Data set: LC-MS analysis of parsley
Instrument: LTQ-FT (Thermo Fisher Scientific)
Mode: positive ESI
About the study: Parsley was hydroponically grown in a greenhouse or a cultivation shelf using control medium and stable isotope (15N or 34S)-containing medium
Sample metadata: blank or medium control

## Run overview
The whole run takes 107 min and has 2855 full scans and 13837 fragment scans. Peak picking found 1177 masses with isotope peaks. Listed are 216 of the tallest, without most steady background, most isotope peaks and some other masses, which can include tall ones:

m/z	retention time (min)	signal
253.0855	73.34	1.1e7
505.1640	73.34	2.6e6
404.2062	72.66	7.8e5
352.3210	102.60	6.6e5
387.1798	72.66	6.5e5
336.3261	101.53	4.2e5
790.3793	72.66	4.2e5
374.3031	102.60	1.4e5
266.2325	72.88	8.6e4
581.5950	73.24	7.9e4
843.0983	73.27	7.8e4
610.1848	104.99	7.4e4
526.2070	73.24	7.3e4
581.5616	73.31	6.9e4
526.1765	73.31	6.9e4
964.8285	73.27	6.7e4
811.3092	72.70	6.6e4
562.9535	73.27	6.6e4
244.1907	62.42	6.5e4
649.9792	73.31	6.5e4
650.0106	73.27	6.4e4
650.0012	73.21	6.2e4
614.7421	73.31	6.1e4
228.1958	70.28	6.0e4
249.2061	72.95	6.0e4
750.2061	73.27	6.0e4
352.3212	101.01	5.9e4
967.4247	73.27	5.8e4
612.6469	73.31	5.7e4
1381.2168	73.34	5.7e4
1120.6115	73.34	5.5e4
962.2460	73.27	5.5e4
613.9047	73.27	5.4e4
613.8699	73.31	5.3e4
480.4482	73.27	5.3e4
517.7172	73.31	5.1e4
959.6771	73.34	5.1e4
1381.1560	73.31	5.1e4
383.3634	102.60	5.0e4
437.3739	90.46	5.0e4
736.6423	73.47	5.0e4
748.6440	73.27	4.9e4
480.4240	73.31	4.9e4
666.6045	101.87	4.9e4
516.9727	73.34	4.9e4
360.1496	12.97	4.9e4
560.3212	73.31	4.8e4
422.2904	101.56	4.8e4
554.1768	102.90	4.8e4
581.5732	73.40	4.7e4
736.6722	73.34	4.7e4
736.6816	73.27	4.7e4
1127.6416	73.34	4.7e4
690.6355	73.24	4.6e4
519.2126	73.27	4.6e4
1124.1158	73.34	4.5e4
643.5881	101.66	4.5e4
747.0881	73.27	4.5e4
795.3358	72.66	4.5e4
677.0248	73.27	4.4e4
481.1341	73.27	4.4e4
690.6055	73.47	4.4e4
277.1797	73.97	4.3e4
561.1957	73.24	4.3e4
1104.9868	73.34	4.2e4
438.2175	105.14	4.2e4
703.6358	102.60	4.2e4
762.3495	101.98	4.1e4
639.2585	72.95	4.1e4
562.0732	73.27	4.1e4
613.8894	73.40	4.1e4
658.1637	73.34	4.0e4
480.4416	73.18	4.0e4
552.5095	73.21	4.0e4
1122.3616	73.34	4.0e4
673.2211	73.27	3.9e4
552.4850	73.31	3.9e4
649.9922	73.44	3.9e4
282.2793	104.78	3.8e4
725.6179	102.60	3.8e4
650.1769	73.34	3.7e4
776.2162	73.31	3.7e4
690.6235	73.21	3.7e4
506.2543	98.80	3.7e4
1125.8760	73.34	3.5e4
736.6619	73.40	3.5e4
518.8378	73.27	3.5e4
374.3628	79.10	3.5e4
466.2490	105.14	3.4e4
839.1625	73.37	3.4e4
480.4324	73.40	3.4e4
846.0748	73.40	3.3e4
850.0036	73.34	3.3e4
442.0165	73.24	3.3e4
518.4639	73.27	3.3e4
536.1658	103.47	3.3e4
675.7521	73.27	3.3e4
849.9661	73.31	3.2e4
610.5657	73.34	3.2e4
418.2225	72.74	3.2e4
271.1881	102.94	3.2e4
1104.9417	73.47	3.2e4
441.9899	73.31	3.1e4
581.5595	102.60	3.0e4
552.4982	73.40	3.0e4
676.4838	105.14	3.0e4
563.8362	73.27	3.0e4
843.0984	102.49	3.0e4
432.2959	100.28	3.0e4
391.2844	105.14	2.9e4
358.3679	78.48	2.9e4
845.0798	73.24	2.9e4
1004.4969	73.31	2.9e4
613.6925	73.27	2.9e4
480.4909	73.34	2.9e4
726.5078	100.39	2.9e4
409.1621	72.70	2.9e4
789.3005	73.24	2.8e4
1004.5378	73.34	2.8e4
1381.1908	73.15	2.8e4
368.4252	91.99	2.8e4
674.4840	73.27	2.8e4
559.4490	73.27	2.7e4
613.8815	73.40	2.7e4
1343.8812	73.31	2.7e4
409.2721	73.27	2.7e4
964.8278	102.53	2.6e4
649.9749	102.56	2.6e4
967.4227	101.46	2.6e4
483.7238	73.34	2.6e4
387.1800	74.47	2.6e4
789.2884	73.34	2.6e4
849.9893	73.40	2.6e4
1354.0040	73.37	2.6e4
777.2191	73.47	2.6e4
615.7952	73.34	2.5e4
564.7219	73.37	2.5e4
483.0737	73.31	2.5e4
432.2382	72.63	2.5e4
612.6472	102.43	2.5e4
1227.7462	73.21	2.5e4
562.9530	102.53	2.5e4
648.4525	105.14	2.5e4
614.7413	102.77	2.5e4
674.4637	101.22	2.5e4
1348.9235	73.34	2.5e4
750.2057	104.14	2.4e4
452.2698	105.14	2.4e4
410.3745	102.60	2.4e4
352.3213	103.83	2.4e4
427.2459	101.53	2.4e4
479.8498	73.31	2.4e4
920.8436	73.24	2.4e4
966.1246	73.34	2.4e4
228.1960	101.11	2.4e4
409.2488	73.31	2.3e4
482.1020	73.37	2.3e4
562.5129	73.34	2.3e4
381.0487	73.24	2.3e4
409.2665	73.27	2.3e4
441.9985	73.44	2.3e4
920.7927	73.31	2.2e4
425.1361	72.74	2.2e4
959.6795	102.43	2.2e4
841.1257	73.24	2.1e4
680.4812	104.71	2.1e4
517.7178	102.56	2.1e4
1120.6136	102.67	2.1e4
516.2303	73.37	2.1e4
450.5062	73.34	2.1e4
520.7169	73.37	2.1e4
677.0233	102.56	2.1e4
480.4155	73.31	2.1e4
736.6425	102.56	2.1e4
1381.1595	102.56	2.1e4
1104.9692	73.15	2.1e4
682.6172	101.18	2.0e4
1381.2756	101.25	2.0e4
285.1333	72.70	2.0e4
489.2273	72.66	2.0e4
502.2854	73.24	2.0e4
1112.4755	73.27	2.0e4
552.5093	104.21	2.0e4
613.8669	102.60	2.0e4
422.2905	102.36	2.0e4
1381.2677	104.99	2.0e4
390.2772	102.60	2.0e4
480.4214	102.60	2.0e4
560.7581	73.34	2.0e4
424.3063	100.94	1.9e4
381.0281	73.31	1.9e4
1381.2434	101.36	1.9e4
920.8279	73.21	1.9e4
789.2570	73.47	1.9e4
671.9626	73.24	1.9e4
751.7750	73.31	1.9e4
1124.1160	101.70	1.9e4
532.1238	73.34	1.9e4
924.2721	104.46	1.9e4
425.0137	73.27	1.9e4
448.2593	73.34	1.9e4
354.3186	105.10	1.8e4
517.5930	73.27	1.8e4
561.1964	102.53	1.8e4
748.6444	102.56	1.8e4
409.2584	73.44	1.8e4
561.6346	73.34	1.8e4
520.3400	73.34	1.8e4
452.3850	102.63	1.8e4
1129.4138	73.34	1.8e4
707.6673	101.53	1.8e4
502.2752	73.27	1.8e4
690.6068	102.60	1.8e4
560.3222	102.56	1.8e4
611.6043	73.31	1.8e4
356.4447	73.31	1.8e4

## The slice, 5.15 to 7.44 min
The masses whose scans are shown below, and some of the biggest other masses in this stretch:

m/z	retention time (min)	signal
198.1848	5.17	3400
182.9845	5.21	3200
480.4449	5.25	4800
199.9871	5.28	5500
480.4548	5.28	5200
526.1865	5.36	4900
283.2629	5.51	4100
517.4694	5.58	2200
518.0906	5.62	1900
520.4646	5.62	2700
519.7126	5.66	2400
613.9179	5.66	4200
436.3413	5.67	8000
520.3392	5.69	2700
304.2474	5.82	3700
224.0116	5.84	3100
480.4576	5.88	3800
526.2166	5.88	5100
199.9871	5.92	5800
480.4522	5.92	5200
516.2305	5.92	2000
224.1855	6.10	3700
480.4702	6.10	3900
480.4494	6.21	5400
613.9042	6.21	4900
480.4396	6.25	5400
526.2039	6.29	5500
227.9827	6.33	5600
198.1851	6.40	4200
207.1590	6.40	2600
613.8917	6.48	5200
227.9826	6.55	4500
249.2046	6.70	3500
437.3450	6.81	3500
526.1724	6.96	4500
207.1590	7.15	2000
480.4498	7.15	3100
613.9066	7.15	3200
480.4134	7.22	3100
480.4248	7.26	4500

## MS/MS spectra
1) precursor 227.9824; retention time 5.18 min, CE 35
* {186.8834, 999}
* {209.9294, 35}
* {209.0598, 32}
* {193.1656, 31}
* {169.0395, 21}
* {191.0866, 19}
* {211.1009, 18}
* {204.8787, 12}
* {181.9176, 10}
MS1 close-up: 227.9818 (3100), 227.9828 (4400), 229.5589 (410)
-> Reads as inorganic or metal-containing ion. Estimated probability 0.65.

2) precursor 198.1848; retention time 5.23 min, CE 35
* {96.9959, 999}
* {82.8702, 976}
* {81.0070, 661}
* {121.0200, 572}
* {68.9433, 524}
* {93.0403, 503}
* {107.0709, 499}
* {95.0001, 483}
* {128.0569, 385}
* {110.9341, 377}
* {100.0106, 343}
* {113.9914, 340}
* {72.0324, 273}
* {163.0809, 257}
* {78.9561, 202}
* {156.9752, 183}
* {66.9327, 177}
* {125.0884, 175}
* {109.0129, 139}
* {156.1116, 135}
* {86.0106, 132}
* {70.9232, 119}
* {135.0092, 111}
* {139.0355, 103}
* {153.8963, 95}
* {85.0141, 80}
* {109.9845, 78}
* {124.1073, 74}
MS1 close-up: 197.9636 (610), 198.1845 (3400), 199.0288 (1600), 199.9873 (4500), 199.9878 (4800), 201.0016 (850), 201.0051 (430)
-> Ion formula probably C12H24NO+. Much of the strong signal is not assigned to this ion.

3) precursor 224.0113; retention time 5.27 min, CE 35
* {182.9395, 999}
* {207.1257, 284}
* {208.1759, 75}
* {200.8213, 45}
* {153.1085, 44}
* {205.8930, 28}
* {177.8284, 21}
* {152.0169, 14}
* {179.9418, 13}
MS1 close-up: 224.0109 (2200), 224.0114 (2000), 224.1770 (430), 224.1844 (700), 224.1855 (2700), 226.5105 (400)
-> Reads as inorganic or metal-containing ion. A better scan would help confirm this. Estimated probability 0.78. The spectrum may be mixed.

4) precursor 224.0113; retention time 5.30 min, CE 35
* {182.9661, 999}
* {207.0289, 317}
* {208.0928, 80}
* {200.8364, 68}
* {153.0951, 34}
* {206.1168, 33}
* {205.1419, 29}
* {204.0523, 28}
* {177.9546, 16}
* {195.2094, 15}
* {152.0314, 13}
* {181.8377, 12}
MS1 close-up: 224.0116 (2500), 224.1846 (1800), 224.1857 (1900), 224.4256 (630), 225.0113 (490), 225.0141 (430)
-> Reads as inorganic or metal-containing ion. A better scan would help confirm this. Estimated probability 0.78. The spectrum may be mixed.

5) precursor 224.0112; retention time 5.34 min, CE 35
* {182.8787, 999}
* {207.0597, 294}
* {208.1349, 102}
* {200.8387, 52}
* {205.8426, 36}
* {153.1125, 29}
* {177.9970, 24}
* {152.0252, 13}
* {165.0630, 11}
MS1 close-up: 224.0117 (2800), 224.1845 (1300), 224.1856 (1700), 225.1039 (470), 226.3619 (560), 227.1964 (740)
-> Reads as inorganic or metal-containing ion. A better scan would help confirm this. Estimated probability 0.78. The spectrum may be mixed.

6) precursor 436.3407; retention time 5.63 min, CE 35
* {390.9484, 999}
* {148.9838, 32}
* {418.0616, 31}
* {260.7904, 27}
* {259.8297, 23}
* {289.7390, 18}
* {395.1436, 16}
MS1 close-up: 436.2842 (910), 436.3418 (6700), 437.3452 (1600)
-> Ion formula probably C26H46NO4+. A better scan would help confirm this. Much of the strong signal is not assigned to this ion.

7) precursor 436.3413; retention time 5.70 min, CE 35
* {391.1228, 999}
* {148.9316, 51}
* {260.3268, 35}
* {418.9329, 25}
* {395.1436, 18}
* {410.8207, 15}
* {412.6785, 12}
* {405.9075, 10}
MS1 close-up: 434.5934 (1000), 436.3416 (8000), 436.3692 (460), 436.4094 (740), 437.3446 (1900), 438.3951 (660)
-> Ion formula probably C26H46NO4+. A better scan would help confirm this. Much of the strong signal is not assigned to this ion.

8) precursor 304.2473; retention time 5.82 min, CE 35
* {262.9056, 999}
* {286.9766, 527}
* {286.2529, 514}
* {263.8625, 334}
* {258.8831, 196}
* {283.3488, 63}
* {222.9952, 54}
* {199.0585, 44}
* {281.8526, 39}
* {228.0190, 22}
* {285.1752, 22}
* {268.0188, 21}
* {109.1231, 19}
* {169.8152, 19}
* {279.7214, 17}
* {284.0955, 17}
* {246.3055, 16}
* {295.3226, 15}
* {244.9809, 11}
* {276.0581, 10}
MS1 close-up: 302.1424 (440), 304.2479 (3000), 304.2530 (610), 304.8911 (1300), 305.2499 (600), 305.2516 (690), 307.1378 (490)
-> Ion formula probably C16H34NO4+. Another ion of the same compound would help confirm this. Much of the strong signal is not assigned to this ion.

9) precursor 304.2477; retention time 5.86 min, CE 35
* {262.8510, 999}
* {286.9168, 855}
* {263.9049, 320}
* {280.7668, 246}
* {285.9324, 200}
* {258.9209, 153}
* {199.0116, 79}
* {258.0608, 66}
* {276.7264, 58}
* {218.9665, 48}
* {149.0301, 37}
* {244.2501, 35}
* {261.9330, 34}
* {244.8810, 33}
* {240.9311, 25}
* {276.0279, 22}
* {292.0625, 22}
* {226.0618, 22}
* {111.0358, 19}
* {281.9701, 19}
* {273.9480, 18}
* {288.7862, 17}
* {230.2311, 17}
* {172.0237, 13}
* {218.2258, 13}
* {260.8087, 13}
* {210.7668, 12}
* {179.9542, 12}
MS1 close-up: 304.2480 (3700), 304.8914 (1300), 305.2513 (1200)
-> Ion formula probably C16H34NO4+. Another ion of the same compound would help confirm this. Much of the strong signal is not assigned to this ion.

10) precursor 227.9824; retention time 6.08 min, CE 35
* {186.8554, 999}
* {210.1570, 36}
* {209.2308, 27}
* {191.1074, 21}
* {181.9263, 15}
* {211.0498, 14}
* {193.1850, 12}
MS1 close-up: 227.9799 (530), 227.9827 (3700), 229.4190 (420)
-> Reads as inorganic or metal-containing ion. A better scan would help confirm this. Estimated probability 0.78.

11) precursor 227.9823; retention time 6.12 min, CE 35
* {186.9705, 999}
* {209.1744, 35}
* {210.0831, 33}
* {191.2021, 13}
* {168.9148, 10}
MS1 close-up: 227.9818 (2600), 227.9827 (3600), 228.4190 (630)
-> Reads as inorganic or metal-containing ion. A better scan would help confirm this. Estimated probability 0.78.

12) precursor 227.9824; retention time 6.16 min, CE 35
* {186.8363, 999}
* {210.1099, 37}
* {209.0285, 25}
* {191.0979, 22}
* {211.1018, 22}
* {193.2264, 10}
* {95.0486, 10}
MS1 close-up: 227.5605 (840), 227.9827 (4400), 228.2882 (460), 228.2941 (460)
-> Reads as inorganic or metal-containing ion. A better scan would help confirm this. Estimated probability 0.78.

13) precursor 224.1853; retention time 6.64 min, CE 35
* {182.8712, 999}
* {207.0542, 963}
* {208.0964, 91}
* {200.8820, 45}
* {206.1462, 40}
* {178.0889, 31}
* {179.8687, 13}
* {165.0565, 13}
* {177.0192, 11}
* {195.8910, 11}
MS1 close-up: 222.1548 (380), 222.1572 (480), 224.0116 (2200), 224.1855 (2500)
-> Ion formula probably C10H26NO4+. Another ion of the same compound would help confirm this. Much of the strong signal is not assigned to this ion.

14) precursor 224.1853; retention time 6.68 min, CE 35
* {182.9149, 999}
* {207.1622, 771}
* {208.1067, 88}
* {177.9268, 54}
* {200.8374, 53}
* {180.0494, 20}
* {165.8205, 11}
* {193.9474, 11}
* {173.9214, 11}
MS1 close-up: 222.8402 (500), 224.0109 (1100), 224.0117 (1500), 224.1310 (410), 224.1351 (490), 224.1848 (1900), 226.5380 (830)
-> Ion formula probably C10H26NO4+. Another ion of the same compound would help confirm this. Much of the strong signal is not assigned to this ion. The spectrum may be mixed.

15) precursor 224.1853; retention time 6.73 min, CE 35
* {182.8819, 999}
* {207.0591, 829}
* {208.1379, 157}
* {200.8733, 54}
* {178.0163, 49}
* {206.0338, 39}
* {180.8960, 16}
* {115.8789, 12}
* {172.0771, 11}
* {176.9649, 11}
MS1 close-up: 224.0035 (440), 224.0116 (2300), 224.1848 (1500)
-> Ion formula probably C10H26NO4+. Another ion of the same compound would help confirm this. Much of the strong signal is not assigned to this ion. The spectrum may be mixed.

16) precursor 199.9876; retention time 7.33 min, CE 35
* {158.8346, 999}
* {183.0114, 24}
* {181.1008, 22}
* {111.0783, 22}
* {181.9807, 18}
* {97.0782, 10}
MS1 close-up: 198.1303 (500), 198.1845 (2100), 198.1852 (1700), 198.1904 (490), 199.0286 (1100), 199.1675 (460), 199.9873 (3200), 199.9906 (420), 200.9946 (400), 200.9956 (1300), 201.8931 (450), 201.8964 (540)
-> Reads as inorganic or metal-containing ion. Estimated probability 0.65.

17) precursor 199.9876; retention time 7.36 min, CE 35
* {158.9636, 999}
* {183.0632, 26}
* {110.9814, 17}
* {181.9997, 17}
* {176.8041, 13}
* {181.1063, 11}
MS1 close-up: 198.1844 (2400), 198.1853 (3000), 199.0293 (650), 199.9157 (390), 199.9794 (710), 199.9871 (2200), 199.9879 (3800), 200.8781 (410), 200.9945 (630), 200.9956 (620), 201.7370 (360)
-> Reads as inorganic or metal-containing ion. A better scan would help confirm this. Estimated probability 0.78.

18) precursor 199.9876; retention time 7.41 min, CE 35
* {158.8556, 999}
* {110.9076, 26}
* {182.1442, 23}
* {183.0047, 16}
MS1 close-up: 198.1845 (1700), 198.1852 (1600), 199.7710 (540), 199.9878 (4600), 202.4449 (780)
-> Reads as inorganic or metal-containing ion. A better scan would help confirm this. Estimated probability 0.78.

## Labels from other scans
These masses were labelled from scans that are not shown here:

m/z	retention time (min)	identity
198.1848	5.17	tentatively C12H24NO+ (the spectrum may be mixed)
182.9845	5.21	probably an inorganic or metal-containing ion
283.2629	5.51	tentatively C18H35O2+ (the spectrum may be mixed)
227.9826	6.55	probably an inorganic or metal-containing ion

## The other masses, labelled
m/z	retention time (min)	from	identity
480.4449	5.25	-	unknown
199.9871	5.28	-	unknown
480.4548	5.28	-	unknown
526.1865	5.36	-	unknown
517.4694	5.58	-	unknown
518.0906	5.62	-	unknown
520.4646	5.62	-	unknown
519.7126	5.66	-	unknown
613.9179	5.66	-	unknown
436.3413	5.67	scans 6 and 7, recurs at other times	tentatively C26H46NO4+ (the spectrum may be mixed) (perhaps background, or a peak's tail)
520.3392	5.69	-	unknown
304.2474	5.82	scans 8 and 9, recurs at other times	tentatively C16H34NO4+ (the spectrum may be mixed) (perhaps background, or a peak's tail)
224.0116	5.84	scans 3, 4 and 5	probably an inorganic or metal-containing ion
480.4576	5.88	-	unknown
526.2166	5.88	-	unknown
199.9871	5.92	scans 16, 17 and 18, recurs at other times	probably an inorganic or metal-containing ion (perhaps background, or a peak's tail)
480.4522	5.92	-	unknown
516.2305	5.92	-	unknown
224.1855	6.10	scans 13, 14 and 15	tentatively C10H26NO4+ (the spectrum may be mixed)
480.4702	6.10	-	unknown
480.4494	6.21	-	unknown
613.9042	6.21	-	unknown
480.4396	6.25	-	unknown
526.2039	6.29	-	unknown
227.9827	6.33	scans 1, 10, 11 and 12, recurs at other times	probably an inorganic or metal-containing ion (perhaps background, or a peak's tail)
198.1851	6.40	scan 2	tentatively C12H24NO+ (the spectrum may be mixed)
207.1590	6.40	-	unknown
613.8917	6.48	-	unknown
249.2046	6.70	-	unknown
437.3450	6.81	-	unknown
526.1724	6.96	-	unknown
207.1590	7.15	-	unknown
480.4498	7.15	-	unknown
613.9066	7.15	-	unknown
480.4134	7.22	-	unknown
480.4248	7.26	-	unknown